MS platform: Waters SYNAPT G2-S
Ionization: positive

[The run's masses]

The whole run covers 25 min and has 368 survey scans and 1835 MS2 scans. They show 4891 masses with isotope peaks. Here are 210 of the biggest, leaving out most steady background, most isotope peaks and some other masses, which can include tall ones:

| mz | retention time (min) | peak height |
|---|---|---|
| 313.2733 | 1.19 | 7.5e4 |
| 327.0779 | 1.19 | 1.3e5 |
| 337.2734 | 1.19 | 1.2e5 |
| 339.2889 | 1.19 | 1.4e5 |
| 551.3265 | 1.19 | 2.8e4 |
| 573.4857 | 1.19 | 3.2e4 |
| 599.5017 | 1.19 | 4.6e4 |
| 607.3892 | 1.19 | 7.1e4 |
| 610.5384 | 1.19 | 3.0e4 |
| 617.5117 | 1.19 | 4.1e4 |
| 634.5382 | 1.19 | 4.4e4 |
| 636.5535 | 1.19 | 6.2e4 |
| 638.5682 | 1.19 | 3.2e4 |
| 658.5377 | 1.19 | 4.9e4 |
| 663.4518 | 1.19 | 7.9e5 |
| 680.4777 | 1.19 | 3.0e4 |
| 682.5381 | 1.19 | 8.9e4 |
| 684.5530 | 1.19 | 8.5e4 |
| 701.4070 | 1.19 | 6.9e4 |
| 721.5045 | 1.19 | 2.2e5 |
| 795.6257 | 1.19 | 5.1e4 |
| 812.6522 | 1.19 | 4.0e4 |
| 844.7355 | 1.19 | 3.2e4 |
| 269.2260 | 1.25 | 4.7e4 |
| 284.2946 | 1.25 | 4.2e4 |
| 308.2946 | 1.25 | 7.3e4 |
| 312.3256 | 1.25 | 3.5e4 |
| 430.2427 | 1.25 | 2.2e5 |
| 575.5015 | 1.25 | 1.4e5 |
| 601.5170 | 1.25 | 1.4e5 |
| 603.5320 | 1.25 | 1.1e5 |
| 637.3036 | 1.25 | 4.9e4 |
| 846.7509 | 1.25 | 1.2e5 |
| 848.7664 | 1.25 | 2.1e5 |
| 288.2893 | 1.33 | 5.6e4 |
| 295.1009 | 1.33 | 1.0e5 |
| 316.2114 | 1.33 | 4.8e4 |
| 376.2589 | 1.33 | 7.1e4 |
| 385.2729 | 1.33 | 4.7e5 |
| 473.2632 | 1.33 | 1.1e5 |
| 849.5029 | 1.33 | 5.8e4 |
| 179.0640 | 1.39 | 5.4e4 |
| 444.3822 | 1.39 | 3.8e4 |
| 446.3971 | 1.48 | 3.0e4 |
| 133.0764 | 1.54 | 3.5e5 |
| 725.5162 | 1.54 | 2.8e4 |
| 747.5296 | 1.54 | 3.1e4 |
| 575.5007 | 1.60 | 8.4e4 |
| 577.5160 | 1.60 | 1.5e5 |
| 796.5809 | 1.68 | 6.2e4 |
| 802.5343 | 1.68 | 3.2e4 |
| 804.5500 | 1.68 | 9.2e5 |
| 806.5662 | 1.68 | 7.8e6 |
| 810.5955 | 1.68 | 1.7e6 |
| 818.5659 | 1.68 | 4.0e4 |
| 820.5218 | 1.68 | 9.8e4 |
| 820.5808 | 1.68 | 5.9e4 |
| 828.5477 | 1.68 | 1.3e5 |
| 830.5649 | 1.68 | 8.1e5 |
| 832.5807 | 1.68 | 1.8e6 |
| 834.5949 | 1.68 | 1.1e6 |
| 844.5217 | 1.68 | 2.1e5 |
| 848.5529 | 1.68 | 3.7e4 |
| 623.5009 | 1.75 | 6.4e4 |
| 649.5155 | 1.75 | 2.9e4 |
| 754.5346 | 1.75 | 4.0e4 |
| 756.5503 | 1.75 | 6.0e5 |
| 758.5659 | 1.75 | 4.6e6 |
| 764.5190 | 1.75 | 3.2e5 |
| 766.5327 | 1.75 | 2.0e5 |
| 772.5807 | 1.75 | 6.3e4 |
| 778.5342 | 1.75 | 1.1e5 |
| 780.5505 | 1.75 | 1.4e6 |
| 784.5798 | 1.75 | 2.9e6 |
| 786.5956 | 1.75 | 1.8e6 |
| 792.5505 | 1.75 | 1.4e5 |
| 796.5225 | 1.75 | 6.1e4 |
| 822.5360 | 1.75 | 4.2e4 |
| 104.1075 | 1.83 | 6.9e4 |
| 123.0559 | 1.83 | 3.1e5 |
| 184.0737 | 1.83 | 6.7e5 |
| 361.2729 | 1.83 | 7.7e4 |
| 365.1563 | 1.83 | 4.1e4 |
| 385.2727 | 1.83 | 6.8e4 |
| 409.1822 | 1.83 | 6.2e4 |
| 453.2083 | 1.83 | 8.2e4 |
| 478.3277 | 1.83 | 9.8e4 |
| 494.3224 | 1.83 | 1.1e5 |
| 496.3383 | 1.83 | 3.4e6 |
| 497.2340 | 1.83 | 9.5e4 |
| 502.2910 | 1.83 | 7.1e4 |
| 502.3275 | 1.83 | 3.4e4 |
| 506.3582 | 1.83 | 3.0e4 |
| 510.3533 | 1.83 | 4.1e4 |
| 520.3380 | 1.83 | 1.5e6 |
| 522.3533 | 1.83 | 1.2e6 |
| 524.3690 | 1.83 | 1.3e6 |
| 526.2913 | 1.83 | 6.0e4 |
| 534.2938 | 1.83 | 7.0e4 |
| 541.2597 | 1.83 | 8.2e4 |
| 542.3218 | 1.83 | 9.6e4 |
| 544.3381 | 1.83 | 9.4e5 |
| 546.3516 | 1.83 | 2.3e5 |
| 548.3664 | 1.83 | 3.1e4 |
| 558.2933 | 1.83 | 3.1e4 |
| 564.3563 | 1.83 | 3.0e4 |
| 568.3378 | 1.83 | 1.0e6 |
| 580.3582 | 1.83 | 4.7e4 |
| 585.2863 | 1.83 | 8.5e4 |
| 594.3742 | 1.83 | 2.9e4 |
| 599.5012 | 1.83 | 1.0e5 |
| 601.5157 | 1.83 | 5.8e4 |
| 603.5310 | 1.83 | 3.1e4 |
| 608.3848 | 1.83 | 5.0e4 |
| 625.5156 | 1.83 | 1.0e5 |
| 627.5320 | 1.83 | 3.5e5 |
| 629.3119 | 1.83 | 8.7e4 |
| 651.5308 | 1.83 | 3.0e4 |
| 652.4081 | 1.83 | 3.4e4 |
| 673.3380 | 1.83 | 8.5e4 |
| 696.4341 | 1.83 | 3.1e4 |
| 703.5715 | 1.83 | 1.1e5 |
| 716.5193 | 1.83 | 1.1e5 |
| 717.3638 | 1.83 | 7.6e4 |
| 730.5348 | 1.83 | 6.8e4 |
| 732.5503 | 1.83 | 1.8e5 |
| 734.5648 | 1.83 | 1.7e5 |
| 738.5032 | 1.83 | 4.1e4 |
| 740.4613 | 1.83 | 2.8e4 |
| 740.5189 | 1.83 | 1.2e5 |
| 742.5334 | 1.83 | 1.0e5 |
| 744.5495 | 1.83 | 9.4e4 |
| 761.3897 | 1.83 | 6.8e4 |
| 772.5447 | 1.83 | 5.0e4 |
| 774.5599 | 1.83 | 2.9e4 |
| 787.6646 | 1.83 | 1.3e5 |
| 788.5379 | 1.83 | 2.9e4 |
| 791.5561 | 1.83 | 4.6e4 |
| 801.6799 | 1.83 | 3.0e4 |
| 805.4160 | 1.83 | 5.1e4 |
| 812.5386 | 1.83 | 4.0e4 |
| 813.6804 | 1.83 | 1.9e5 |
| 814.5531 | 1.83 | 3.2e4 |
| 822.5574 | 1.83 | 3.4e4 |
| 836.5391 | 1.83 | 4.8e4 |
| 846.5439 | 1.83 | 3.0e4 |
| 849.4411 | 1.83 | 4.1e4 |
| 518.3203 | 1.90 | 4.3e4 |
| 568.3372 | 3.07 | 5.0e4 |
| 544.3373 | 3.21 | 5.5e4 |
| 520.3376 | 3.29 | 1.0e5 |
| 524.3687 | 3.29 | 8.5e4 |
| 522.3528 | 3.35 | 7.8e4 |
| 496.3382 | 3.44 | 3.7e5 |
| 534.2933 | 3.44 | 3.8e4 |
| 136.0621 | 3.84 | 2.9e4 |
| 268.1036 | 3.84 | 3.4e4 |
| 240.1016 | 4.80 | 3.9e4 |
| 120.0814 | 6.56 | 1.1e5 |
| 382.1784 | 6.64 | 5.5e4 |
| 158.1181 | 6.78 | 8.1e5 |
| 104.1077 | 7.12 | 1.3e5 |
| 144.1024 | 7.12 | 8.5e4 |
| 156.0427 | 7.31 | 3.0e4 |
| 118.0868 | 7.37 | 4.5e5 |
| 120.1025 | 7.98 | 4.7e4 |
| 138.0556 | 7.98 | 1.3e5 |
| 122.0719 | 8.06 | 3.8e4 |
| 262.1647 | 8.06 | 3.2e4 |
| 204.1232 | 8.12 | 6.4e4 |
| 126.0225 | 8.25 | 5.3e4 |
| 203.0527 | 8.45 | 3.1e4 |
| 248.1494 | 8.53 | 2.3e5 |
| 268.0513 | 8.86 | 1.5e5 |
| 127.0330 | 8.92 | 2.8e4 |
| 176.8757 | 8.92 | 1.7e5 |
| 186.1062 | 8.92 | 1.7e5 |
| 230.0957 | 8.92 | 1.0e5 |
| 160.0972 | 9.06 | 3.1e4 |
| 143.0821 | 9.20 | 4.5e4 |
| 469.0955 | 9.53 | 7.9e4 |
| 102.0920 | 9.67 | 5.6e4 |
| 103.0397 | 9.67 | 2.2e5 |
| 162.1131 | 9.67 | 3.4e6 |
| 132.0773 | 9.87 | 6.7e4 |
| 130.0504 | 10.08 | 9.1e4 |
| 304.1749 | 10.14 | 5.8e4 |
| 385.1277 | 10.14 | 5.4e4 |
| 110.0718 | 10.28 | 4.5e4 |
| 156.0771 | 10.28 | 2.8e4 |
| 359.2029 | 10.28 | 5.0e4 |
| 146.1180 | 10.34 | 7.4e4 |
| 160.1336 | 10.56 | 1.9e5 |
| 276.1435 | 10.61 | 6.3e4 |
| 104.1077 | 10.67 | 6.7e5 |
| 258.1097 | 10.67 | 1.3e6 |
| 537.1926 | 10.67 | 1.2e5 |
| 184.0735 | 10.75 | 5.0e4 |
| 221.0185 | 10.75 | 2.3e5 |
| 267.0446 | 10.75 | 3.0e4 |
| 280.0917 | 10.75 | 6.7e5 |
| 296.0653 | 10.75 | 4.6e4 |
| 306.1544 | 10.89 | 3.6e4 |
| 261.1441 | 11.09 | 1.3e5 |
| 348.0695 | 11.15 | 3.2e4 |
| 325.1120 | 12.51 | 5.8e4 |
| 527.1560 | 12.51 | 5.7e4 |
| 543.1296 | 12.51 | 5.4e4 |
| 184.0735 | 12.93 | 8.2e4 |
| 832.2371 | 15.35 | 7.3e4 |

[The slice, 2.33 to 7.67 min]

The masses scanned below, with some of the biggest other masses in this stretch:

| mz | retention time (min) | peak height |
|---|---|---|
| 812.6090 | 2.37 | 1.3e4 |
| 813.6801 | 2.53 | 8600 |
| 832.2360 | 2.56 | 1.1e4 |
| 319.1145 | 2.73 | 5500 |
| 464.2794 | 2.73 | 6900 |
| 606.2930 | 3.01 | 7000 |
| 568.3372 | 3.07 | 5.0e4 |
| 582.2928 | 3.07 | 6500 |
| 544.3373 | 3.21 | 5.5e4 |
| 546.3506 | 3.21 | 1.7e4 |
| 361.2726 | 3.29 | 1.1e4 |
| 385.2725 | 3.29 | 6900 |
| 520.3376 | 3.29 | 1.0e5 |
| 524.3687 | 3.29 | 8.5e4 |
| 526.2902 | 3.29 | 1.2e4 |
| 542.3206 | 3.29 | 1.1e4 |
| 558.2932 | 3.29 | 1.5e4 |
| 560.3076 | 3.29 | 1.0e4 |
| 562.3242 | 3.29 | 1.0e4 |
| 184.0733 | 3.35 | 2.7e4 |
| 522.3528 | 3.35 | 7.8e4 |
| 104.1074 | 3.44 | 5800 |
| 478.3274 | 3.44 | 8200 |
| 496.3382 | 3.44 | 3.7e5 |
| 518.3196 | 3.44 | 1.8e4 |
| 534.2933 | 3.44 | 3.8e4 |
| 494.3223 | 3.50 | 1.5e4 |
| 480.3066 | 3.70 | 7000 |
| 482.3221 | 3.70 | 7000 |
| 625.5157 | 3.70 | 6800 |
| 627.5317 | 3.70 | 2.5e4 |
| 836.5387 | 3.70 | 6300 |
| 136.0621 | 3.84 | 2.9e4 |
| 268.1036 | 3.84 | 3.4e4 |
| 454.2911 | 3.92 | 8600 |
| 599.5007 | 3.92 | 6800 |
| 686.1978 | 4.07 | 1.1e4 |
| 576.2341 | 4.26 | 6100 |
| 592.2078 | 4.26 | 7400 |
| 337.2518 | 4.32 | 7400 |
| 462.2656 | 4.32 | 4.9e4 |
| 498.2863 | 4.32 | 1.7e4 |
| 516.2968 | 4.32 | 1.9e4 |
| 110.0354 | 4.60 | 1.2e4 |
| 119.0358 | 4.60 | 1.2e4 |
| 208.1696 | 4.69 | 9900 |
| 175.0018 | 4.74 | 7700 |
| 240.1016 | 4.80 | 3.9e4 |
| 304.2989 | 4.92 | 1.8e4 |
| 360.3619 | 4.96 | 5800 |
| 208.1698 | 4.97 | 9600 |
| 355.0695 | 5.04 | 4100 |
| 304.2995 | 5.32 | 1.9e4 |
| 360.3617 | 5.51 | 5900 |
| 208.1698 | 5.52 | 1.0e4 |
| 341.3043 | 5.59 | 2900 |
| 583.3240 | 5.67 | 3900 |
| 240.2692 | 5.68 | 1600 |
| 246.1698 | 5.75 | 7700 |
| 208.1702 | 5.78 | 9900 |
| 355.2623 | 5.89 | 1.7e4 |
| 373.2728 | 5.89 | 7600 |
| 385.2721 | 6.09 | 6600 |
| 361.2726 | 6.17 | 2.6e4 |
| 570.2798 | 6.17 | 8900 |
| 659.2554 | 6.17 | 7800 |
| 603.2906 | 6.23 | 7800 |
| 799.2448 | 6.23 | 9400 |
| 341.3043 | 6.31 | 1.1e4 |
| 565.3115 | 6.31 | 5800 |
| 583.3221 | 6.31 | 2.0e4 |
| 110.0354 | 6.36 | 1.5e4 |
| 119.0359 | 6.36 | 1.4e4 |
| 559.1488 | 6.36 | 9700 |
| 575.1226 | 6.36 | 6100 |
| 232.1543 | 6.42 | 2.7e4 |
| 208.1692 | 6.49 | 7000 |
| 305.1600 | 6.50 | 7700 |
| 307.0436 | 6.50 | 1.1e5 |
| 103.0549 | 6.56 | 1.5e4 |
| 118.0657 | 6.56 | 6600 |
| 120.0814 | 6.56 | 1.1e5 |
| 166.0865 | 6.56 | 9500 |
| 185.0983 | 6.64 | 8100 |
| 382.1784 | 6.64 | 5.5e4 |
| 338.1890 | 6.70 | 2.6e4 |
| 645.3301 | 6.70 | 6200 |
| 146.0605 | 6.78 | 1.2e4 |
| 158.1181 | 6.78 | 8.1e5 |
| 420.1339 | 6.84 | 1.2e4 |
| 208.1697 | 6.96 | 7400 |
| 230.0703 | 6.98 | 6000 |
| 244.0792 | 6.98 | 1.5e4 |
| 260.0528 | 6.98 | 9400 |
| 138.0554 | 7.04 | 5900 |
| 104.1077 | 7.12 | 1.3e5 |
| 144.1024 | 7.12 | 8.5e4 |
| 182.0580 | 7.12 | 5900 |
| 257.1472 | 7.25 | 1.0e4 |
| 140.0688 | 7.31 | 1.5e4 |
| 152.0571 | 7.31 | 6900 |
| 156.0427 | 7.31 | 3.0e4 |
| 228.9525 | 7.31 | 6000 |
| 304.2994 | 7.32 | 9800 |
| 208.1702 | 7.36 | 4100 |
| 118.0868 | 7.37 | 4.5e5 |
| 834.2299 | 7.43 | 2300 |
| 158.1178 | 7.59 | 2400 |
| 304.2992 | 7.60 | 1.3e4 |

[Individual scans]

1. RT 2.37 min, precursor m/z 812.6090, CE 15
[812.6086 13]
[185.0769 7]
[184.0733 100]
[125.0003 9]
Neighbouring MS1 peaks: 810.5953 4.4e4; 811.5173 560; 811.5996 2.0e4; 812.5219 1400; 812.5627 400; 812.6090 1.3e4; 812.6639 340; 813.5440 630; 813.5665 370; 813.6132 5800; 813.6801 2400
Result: Level 3: PC 38:3 | C46H86NO8P | [M+H]+. Only the total of carbons and double bonds is known.
Fragment ions: m/z 812.6086 precursor | m/z 184.0733 C5H15NO4P+ | m/z 125.0003 C2H6O4P+

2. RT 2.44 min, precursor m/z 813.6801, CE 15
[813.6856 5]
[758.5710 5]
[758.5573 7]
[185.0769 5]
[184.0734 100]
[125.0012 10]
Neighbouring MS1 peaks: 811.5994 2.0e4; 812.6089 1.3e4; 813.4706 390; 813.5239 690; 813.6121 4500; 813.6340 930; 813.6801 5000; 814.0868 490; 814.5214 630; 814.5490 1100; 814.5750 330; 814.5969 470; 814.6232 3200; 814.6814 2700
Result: Lipid SM 42:2;O2 (C47H93N2O6P, [M+H]+); chains and positions are not fixed. Confidence 0.94.
Fragment ions: m/z 813.6856 precursor | m/z 184.0734 C5H15NO4P+ | m/z 125.0012 C2H6O4P+

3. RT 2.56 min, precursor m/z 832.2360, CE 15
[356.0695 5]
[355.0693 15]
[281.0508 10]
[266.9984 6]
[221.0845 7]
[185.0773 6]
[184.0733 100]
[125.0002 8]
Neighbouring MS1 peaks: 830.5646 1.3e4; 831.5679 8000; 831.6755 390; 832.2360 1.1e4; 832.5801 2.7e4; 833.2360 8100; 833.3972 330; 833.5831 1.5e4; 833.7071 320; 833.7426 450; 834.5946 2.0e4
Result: Reads as siloxane background ion. A better scan would help confirm this. Confidence 0.93. The spectrum may be mixed.

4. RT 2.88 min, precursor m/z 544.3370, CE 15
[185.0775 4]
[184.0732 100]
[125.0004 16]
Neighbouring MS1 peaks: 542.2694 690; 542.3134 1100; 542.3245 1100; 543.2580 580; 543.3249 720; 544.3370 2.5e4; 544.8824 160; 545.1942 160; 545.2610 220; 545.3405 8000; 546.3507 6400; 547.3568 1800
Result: Likely formula C28H50NO7P ([M+H]+, ion C28H51NO7P+). Confidence 0.97. Class: Glycerophospholipids.
Fragment ions: m/z 184.0732 C5H15NO4P+ | m/z 125.0004 C2H6O4P+

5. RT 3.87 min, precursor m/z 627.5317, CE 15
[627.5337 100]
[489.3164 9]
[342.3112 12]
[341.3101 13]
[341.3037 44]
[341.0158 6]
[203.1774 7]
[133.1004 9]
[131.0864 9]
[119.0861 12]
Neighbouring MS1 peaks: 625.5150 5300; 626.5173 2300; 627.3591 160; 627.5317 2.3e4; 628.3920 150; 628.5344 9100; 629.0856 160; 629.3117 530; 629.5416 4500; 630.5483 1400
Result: Ion formula probably C41H71O4+. Confidence 0.62.
Fragment ions: m/z 627.5337 precursor | m/z 341.3037 C21H41O3+ | m/z 133.1004 C10H13+ | m/z 131.0864 C10H11+ | m/z 119.0861 C9H11+

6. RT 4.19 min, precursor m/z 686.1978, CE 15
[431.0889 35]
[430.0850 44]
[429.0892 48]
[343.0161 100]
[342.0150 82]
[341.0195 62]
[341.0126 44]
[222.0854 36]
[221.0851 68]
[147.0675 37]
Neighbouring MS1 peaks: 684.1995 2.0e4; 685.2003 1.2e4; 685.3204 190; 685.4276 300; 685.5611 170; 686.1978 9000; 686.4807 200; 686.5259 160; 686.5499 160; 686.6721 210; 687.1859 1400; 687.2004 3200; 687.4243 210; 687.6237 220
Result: Candidate ion formulas, none certain: C38H33NNaO10+, score 0.09.

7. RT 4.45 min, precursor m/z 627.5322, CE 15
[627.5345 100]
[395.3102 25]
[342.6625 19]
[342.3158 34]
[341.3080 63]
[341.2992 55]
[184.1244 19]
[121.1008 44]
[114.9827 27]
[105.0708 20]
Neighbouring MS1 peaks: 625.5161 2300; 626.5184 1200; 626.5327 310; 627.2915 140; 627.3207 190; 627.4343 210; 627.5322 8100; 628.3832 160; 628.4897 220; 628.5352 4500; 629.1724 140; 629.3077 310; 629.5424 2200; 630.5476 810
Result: Ion formula probably C41H71O4+. A better scan would help confirm this.

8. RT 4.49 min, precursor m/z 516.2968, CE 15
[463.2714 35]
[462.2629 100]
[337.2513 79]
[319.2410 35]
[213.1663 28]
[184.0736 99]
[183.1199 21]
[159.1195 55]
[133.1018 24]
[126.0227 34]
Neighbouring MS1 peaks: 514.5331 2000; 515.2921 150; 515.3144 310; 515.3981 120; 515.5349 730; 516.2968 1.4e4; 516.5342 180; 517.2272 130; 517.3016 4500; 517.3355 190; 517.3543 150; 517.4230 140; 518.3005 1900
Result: Small ions: 133.1018 C10H13+. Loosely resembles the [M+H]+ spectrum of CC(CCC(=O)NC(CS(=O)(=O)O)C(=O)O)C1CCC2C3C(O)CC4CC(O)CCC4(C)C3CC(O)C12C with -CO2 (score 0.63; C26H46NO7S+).

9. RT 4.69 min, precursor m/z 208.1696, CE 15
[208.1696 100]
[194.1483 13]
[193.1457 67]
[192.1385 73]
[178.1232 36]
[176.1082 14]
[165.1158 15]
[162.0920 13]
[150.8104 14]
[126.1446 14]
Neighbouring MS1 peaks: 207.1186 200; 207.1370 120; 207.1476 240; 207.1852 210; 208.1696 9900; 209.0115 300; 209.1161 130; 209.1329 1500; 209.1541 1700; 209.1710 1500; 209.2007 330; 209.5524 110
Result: Ion formula probably C13H22NO+. Confidence 0.57.
Fragment ions: m/z 208.1696 precursor | m/z 193.1457 C12H19NO+• | m/z 192.1385 C12H18NO+ loss of CH4 | m/z 178.1232 C11H16NO+ loss of C2H6 | m/z 165.1158 C10H15NO+•
Chance of each structure for C13H21NO [M+H]+: CC(C)(C)c1ccc(O)c(C(C)(C)C)n1 (in silico), p=0.13 | something else, p=0.87

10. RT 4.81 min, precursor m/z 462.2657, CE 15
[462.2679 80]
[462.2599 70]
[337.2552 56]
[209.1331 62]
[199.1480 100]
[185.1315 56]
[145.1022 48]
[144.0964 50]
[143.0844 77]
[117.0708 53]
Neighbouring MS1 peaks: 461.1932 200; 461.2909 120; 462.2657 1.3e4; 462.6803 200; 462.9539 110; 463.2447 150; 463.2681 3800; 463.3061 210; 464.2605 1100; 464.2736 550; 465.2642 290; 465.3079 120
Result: Ion formula probably C26H40NO4S+. Confidence 0.71.
Fragment ions: m/z 462.2679 precursor | m/z 209.1331 C16H17+ | m/z 199.1480 C15H19+ | m/z 185.1315 C14H17+ | m/z 145.1022 C11H13+ | m/z 117.0708 C9H9+

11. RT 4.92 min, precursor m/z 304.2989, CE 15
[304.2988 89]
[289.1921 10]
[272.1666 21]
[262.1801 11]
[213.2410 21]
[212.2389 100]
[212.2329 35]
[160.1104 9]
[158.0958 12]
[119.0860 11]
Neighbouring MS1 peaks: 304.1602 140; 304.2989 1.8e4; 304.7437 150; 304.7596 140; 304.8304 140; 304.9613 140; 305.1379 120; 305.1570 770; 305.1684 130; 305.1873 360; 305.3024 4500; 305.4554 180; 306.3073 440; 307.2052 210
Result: Composition C21H38N+; not identified further.

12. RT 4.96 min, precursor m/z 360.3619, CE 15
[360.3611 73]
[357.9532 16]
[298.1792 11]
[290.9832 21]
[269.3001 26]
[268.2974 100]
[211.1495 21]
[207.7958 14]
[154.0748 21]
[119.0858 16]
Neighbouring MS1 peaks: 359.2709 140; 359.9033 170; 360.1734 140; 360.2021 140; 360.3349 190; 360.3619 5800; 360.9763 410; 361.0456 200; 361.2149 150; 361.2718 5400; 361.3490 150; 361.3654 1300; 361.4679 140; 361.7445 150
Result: Ion formula probably C25H46N+.

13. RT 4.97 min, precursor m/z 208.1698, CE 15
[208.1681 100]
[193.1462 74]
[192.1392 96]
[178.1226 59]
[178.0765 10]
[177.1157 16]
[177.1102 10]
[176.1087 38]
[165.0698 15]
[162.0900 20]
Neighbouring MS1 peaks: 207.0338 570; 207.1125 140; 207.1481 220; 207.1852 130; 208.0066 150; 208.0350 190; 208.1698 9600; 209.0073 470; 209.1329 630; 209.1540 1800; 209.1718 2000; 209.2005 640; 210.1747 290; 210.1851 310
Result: Candidate ion formulas, none certain: C13H22NO+, score 0.69. If right, neutral C13H21NO, [M+H]+. Assuming C13H22NO+: assigned ions: 192.1392 C12H18NO+, 178.1226 C11H16NO+.

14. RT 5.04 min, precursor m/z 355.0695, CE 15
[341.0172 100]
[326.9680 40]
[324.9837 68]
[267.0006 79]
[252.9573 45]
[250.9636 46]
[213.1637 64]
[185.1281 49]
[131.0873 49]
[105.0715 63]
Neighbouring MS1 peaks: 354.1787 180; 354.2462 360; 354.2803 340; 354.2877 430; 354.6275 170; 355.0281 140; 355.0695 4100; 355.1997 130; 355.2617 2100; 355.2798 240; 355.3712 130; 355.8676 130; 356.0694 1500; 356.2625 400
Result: No annotation. The spectrum may be mixed.

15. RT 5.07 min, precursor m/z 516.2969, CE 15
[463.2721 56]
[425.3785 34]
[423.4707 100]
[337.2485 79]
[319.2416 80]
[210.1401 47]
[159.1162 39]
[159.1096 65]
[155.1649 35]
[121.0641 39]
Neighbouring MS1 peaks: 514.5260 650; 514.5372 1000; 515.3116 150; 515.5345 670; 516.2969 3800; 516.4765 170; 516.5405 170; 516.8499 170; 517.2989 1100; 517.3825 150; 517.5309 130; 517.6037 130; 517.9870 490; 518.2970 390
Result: Ion formula probably C26H46NO7S+. Confidence 0.76.
Fragment ions: m/z 463.2721 C23H43O7S+ loss of C3H3N | m/z 319.2416 C24H31+ | m/z 210.1401 C16H18+• | m/z 159.1162 C12H15+ | m/z 121.0641 C8H9O+

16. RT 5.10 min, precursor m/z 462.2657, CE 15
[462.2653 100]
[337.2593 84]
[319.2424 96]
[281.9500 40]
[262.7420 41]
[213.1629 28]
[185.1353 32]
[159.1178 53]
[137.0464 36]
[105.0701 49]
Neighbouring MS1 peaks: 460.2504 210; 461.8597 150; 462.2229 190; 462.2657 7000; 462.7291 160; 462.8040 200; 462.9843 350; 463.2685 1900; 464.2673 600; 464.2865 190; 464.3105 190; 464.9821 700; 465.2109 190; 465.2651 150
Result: Ion formula probably C26H40NO4S+. A better scan would help confirm this. Confidence 0.79.
Fragment ions: m/z 462.2653 precursor | m/z 337.2593 C20H35NO3+• | m/z 319.2424 C24H31+ | m/z 213.1629 C16H21+ | m/z 185.1353 C11H21S+ | m/z 159.1178 C12H15+ | m/z 137.0464 C7H7NO2+• | m/z 105.0701 C8H9+

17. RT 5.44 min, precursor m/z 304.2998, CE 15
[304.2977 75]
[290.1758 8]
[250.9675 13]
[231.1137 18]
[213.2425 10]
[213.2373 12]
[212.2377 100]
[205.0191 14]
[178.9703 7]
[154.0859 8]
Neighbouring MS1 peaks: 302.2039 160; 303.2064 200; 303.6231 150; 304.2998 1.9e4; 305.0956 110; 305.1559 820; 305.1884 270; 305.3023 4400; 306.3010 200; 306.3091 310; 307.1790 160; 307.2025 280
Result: Tentatively Benzododecinium, CCCCCCCCCCCC[N+](C)(C)Cc1ccccc1 or a related isomer (C21H38N, [M]+). Confidence 0.57.
Fragment ions: m/z 304.2977 precursor | m/z 212.2377 C14H30N+ loss of C7H8

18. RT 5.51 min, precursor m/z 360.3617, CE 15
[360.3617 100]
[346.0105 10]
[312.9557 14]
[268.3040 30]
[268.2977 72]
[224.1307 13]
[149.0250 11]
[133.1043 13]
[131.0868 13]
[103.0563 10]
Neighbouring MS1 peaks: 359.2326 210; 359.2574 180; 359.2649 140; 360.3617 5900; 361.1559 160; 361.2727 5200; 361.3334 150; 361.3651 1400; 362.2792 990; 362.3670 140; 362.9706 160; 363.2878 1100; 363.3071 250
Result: Ion formula probably C25H46N+.

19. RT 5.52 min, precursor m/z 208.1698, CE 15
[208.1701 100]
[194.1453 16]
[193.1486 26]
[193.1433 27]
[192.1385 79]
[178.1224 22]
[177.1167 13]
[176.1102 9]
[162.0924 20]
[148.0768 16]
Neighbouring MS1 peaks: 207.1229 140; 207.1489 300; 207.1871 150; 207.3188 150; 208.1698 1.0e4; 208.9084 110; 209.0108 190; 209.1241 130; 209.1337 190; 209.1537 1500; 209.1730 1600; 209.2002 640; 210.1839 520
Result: Ion formula probably C13H22NO+.

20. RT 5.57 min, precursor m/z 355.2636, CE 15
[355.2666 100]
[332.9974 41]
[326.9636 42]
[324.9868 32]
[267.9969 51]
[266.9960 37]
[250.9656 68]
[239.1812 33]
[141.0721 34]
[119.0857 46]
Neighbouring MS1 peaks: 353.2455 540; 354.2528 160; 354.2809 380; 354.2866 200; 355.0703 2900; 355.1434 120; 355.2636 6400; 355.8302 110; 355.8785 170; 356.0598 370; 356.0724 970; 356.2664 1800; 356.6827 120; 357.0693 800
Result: Ion formula probably C24H35O2+. A better scan would help confirm this. Much of the strong signal is not assigned to this ion.

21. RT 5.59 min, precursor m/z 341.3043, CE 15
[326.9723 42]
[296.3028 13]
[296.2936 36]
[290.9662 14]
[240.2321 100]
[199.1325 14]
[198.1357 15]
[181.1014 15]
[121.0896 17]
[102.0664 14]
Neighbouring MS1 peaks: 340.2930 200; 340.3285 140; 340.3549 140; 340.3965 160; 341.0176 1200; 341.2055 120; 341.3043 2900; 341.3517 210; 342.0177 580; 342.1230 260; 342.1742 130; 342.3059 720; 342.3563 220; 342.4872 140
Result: Ion formula probably C21H41O3+. May be an in-source fragment. Much of the strong signal is not assigned to this ion. The spectrum may be mixed.

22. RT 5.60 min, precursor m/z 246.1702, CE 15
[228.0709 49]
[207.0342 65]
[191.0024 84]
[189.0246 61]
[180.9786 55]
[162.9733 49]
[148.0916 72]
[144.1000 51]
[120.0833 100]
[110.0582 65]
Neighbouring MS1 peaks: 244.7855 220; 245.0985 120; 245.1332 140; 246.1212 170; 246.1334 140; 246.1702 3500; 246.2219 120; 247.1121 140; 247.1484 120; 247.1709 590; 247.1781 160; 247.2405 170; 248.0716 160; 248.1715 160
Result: Ion formula probably C12H24NO4+. A better scan would help confirm this. Much of the strong signal is not assigned to this ion.

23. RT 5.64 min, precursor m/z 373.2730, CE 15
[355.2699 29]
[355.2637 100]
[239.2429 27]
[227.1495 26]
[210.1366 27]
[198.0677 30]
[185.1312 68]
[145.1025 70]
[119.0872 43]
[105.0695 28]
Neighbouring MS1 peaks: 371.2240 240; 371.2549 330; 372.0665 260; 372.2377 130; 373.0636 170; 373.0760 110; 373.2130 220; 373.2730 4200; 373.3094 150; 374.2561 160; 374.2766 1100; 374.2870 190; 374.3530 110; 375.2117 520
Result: Composition C24H37O3+; not identified further. Much of the strong signal is not assigned to this ion.

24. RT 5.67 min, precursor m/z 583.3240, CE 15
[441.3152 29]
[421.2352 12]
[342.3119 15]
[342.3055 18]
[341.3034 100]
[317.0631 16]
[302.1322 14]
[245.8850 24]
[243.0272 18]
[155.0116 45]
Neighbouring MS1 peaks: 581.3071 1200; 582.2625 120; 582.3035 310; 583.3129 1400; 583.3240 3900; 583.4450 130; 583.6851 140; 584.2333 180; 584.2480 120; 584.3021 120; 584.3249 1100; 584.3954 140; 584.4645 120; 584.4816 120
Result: Likely the lipid LPI 18:0 (C27H53O12P, [M+H-H2O]+). A better scan would help confirm this. Confidence 0.79.
Fragment ions: m/z 441.3152 C25H46O4P+ | m/z 421.2352 C20H38O7P+ | m/z 341.3034 C21H41O3+ | m/z 317.0631 C9H18O10P+ | m/z 302.1322 C21H18O2+• | m/z 243.0272 C6H12O8P+ | m/z 155.0116 C3H8O5P+

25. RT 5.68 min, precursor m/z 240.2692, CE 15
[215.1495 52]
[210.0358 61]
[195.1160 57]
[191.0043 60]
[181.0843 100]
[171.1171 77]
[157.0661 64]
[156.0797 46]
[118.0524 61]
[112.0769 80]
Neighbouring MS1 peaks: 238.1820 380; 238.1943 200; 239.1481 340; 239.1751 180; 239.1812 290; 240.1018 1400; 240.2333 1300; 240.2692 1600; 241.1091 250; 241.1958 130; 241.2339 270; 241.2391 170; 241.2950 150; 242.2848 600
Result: Not annotated. The spectrum may be mixed.

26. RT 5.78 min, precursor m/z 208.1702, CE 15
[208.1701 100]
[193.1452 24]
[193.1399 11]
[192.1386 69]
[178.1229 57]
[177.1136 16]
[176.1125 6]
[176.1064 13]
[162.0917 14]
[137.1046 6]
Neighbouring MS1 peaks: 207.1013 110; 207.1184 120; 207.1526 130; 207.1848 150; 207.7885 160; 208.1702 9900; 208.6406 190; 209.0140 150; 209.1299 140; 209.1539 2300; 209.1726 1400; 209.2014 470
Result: Ion formula probably C13H22NO+. A better scan would help confirm this. Confidence 0.80.
Fragment ions: m/z 208.1701 precursor | m/z 193.1452 C12H19NO+• | m/z 192.1386 C12H18NO+ loss of CH4 | m/z 178.1229 C11H16NO+ loss of C2H6

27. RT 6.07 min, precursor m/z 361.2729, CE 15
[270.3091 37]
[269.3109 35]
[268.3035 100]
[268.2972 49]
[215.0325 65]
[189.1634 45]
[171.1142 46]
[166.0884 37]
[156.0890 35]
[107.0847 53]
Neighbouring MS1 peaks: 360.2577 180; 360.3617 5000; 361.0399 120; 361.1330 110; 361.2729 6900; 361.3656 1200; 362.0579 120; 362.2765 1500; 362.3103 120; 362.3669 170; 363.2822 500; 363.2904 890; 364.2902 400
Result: Ion formula probably C23H37O3+. Much of the strong signal is not assigned to this ion.

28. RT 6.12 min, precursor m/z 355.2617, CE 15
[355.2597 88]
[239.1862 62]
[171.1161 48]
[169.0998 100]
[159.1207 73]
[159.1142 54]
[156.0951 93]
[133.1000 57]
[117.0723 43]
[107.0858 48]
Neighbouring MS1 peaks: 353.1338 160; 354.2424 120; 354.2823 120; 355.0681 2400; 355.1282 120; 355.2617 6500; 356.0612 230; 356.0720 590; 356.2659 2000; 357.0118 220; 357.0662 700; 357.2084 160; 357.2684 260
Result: Small ions: 107.0858 C8H11+.

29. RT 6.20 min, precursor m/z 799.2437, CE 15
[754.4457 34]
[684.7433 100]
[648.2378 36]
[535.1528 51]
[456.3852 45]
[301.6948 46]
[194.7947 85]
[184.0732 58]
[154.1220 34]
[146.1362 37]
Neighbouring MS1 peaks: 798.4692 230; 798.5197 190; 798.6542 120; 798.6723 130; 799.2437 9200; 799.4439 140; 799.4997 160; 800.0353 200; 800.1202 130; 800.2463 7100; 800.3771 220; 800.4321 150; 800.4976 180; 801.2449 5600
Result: Unknown.

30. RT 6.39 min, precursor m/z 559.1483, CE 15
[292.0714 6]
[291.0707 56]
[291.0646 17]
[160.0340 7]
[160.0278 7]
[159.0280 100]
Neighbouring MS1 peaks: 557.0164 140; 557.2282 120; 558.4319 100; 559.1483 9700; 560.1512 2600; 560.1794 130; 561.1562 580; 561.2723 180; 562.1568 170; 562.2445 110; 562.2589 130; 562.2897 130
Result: Composition C20H24N8NaO10+; not identified further. This ion alone may not settle the call. Confidence 0.96.

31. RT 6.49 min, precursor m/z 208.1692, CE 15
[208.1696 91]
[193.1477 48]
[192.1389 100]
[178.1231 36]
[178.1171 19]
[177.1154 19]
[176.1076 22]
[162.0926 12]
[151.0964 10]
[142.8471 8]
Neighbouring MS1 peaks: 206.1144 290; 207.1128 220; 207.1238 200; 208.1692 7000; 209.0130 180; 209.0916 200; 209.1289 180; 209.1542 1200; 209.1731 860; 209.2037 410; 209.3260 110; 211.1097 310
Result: Ion formula probably C13H22NO+. Confidence 0.57.
Fragment ions: m/z 208.1696 precursor | m/z 193.1477 C12H19NO+• | m/z 192.1389 C12H18NO+ loss of CH4 | m/z 178.1231 C11H16NO+ loss of C2H6
Chance of each structure for C13H21NO [M+H]+: CC(C)(C)c1ccc(O)c(C(C)(C)C)n1 (in silico), p=0.13 | something else, p=0.87

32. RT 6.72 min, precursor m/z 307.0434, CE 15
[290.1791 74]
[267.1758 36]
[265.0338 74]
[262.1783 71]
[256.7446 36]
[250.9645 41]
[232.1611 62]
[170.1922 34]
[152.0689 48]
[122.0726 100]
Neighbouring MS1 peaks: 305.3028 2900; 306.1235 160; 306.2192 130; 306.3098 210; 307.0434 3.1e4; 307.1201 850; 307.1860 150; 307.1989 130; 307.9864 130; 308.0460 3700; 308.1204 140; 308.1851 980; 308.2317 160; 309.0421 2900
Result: Ion formula probably C14H11O8+. Much of the strong signal is not assigned to this ion.

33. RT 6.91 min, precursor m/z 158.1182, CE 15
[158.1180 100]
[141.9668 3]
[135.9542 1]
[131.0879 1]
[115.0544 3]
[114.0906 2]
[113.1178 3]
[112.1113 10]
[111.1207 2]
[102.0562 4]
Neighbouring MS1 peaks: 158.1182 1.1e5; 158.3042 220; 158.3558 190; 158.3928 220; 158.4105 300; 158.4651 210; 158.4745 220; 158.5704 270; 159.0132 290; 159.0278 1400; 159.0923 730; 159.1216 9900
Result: Ion formula probably C8H16NO2+. A better scan would help confirm this. Confidence 0.89.
Fragment ions: m/z 158.1180 precursor | m/z 114.0906 C6H12NO+ loss of C2H4O | m/z 112.1113 C7H14N+ loss of CH2O2 | m/z 102.0562 C4H8NO2+ loss of C4H8

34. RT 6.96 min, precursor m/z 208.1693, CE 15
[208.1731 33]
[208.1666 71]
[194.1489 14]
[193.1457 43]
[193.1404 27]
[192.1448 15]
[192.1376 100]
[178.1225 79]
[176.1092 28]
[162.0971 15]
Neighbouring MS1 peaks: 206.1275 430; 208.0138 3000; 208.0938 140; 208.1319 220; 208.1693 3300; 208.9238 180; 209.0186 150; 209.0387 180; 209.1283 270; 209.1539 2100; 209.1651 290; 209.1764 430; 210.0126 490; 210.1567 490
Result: Ion formula probably C13H22NO+. A better scan would help confirm this. Confidence 0.74. The spectrum may be mixed.
Fragment ions: m/z 193.1457 C12H19NO+• | m/z 192.1376 C12H18NO+ loss of CH4 | m/z 178.1225 C11H16NO+ loss of C2H6

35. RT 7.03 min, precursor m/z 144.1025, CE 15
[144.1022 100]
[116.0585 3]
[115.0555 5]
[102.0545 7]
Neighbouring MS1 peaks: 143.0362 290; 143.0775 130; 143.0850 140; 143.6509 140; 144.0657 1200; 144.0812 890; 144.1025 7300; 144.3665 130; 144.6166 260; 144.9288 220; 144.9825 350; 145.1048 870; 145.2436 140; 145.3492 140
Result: Ion formula probably C7H14NO2+. A better scan would help confirm this.

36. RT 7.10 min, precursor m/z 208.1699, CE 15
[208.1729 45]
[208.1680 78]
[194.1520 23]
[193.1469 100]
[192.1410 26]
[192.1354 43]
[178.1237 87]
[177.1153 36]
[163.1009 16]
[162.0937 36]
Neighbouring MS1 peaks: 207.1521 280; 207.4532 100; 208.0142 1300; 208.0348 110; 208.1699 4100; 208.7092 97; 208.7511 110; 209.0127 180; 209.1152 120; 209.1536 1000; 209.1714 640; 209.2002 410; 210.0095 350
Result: Ion formula probably C13H22NO+. A better scan would help confirm this.

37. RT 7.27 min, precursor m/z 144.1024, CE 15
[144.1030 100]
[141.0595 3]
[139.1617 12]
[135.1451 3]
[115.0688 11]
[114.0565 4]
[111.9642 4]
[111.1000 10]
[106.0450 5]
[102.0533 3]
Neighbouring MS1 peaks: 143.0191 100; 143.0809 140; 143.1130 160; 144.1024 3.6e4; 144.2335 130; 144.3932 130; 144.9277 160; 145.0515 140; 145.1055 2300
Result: Ion formula probably C7H14NO2+. A better scan would help confirm this.

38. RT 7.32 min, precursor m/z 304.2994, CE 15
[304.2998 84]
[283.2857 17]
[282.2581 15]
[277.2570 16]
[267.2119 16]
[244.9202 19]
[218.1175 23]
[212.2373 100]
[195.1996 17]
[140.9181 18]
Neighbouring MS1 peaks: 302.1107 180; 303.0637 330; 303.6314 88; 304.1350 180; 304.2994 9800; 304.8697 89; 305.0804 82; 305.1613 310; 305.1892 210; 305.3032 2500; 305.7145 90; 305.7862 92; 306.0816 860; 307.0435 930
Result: Tentatively Benzododecinium, CCCCCCCCCCCC[N+](C)(C)Cc1ccccc1 or a related isomer (C21H38N, [M]+). Much of the strong signal is not assigned to this ion.

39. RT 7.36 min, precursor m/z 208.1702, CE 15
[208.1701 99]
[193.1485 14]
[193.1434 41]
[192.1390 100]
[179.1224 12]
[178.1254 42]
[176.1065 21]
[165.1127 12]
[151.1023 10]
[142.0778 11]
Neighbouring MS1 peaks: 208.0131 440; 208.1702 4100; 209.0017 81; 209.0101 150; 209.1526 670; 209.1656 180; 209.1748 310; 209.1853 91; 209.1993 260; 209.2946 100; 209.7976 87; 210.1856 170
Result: Ion formula probably C13H22NO+. A better scan would help confirm this.

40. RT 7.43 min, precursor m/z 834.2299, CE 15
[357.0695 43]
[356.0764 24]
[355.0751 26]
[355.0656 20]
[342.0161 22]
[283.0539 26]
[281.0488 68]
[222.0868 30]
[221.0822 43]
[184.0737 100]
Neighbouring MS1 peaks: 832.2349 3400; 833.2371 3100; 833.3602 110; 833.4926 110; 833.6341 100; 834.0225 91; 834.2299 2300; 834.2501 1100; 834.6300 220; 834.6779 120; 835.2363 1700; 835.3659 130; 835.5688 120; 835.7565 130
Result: Reads as siloxane background ion. A better scan would help confirm this. Confidence 0.93. The spectrum may be mixed.

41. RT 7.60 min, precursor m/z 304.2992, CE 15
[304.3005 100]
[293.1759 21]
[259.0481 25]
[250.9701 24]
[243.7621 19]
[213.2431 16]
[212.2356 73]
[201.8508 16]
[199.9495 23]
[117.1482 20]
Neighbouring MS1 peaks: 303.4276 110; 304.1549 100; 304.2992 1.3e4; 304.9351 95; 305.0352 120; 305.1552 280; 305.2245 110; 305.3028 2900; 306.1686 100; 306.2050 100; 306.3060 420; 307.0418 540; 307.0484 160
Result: Ion formula probably C21H38N+. Much of the strong signal is not assigned to this ion.

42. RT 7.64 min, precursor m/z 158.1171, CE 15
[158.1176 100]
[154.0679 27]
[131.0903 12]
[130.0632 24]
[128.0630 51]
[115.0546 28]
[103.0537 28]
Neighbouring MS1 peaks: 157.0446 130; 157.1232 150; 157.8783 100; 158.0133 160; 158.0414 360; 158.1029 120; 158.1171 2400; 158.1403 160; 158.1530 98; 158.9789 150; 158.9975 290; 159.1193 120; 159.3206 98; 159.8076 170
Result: Ion formula probably C8H16NO2+. Much of the strong signal is not assigned to this ion. The spectrum may be mixed.

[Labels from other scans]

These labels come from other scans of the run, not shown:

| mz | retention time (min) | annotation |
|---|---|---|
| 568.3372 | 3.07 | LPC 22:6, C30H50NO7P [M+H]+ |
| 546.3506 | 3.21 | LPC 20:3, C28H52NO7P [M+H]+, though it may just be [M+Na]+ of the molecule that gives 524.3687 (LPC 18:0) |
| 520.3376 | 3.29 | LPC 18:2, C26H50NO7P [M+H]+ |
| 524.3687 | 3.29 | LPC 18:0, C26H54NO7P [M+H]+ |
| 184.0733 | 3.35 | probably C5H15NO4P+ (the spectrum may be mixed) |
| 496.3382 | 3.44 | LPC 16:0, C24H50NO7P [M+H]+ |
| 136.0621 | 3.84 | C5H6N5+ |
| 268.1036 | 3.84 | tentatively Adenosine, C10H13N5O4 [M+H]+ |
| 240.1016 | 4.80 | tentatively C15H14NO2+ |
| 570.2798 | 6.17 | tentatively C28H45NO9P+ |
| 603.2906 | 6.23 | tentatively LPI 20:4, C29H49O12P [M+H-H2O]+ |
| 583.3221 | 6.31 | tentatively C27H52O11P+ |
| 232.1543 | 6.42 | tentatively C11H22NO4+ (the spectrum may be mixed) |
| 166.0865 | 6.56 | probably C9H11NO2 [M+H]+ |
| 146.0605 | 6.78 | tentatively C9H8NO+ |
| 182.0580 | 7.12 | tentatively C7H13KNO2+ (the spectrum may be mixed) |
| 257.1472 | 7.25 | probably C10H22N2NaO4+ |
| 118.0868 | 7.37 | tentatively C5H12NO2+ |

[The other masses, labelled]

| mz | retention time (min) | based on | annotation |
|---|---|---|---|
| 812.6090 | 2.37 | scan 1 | PC 38:3, C46H86NO8P [M+H]+ |
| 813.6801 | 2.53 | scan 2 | SM 42:2;O2, C47H93N2O6P [M+H]+ |
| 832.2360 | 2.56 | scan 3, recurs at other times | probably a siloxane background ion (perhaps background, or a peak's tail) |
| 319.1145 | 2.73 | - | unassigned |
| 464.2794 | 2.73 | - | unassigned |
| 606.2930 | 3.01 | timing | probably [M+K]+ of the molecule that gives 568.3372 (LPC 22:6) |
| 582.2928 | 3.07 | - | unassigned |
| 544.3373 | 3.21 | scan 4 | probably C28H50NO7P [M+H]+ |
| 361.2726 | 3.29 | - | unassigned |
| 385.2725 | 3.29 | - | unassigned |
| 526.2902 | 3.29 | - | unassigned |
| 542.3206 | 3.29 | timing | probably [M+Na]+ of the molecule that gives 520.3376 (LPC 18:2) |
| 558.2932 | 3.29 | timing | probably [M+K]+ of the molecule that gives 520.3376 (LPC 18:2) |
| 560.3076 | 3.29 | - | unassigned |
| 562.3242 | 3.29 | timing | probably [M+K]+ of the molecule that gives 524.3687 (LPC 18:0) |
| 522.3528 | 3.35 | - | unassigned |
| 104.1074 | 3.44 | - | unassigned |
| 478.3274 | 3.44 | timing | probably [M+H-H2O]+ of the molecule that gives 496.3382 (LPC 16:0) |
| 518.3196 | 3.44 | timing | probably [M+Na]+ of the molecule that gives 496.3382 (LPC 16:0) |
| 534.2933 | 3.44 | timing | probably [M+K]+ of the molecule that gives 496.3382 (LPC 16:0) |
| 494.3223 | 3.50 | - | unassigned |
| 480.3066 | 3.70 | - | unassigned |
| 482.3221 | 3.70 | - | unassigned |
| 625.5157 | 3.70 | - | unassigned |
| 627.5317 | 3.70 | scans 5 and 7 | tentatively C41H71O4+ |
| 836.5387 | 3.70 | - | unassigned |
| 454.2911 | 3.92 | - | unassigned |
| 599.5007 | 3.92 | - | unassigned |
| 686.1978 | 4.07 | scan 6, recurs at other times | unassigned (perhaps background, or a peak's tail) |
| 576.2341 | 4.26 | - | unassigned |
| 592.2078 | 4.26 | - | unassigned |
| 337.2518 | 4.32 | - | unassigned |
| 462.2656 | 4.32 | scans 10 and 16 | tentatively C26H40NO4S+ |
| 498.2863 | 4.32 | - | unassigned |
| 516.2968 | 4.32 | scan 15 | tentatively C26H46NO7S+ |
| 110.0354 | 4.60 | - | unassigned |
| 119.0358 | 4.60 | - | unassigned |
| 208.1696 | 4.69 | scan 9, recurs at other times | tentatively C13H22NO+ (perhaps background, or a peak's tail) |
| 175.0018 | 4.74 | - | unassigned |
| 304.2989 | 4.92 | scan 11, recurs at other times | probably C21H38N+ (perhaps background, or a peak's tail) |
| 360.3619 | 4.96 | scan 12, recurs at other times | tentatively C25H46N+ (perhaps background, or a peak's tail) |
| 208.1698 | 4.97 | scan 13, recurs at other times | unassigned (perhaps background, or a peak's tail) |
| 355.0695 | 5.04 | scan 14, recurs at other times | unassigned (perhaps background, or a peak's tail) |
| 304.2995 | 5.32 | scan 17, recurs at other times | tentatively Benzododecinium or an isomer, C21H38N [M]+, usually a lab contaminant (perhaps background, or a peak's tail) |
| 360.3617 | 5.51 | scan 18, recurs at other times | tentatively C25H46N+ (perhaps background, or a peak's tail) |
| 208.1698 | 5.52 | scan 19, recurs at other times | tentatively C13H22NO+ (perhaps background, or a peak's tail) |
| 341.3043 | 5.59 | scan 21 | tentatively C21H41O3+ (the spectrum may be mixed) |
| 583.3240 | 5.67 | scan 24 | likely LPI 18:0, C27H53O12P [M+H-H2O]+ |
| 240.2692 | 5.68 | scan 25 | unassigned |
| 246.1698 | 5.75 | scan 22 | tentatively C12H24NO4+ (the spectrum may be mixed) |
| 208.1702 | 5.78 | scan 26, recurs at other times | tentatively C13H22NO+ (perhaps background, or a peak's tail) |
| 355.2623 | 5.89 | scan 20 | tentatively C24H35O2+ (the spectrum may be mixed) |
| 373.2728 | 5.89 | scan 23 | probably C24H37O3+ (the spectrum may be mixed) |
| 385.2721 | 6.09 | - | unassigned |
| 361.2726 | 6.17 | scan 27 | tentatively C23H37O3+ (the spectrum may be mixed) |
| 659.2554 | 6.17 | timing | probably [M+K]+ of the molecule that gives 603.2906 (tentatively LPI 20:4) |
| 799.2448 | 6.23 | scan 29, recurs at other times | unassigned (perhaps background, or a peak's tail) |
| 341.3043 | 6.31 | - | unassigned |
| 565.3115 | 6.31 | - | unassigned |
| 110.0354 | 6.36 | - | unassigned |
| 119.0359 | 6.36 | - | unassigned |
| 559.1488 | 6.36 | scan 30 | probably C20H24N8NaO10+ |
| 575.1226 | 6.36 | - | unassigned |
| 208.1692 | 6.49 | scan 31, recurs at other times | tentatively C13H22NO+ (perhaps background, or a peak's tail) |
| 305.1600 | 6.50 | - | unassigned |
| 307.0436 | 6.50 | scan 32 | tentatively C14H11O8+ (the spectrum may be mixed) |
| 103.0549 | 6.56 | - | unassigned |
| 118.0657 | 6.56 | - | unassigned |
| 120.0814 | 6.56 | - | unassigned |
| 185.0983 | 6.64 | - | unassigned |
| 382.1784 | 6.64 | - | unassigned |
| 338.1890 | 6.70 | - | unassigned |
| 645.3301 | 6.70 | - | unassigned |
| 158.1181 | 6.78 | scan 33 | tentatively C8H16NO2+ |
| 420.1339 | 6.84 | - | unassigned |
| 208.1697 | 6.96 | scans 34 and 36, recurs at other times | tentatively C13H22NO+ (the spectrum may be mixed) (perhaps background, or a peak's tail) |
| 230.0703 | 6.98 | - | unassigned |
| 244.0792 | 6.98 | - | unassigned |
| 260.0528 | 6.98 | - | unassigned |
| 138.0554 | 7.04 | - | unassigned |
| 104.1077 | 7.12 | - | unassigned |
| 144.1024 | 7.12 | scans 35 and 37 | tentatively C7H14NO2+ |
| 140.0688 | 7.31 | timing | probably [M+Na]+ of the molecule that gives 118.0868 (tentatively C5H11NO2) |
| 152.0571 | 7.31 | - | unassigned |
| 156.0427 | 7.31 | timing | probably [M+K]+ of the molecule that gives 118.0868 (tentatively C5H11NO2) |
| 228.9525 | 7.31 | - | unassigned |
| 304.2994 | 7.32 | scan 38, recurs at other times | tentatively Benzododecinium or an isomer, C21H38N [M]+ (the spectrum may be mixed), usually a lab contaminant (perhaps background, or a peak's tail) |
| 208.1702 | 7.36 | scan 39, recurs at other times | tentatively C13H22NO+ (perhaps background, or a peak's tail) |
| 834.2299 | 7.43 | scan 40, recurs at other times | probably a siloxane background ion (perhaps background, or a peak's tail) |
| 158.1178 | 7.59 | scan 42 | tentatively C8H16NO2+ (the spectrum may be mixed) |
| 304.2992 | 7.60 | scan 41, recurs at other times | tentatively C21H38N+ (the spectrum may be mixed) (perhaps background, or a peak's tail) |

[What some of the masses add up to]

- At 3.07 min, 2 masses probably come from one molecule, LPC 22:6 (C30H50NO7P): 568.3372 [M+H]+ and 606.2930 [M+K]+.
- At 3.29 min, 3 masses probably come from one molecule, LPC 18:2 (C26H50NO7P): 520.3376 [M+H]+, 542.3206 [M+Na]+ and 558.2932 [M+K]+.
- At 3.29 min, 2 masses probably come from one molecule, LPC 18:0 (C26H54NO7P): 524.3687 [M+H]+ and 562.3242 [M+K]+.
- At 3.44 min, 4 masses probably come from one molecule, LPC 16:0 (C24H50NO7P): 496.3382 [M+H]+, 518.3196 [M+Na]+, 534.2933 [M+K]+ and 478.3274 [M+H-H2O]+.
- At 6.23 min, 2 masses probably come from one molecule, tentatively LPI 20:4 (C29H49O12P): 603.2906 [M+H-H2O]+ and 659.2554 [M+K]+.
- At 7.37 min, 3 masses probably come from one molecule, C5H11NO2: 118.0868 [M+H]+, 140.0688 [M+Na]+ and 156.0427 [M+K]+.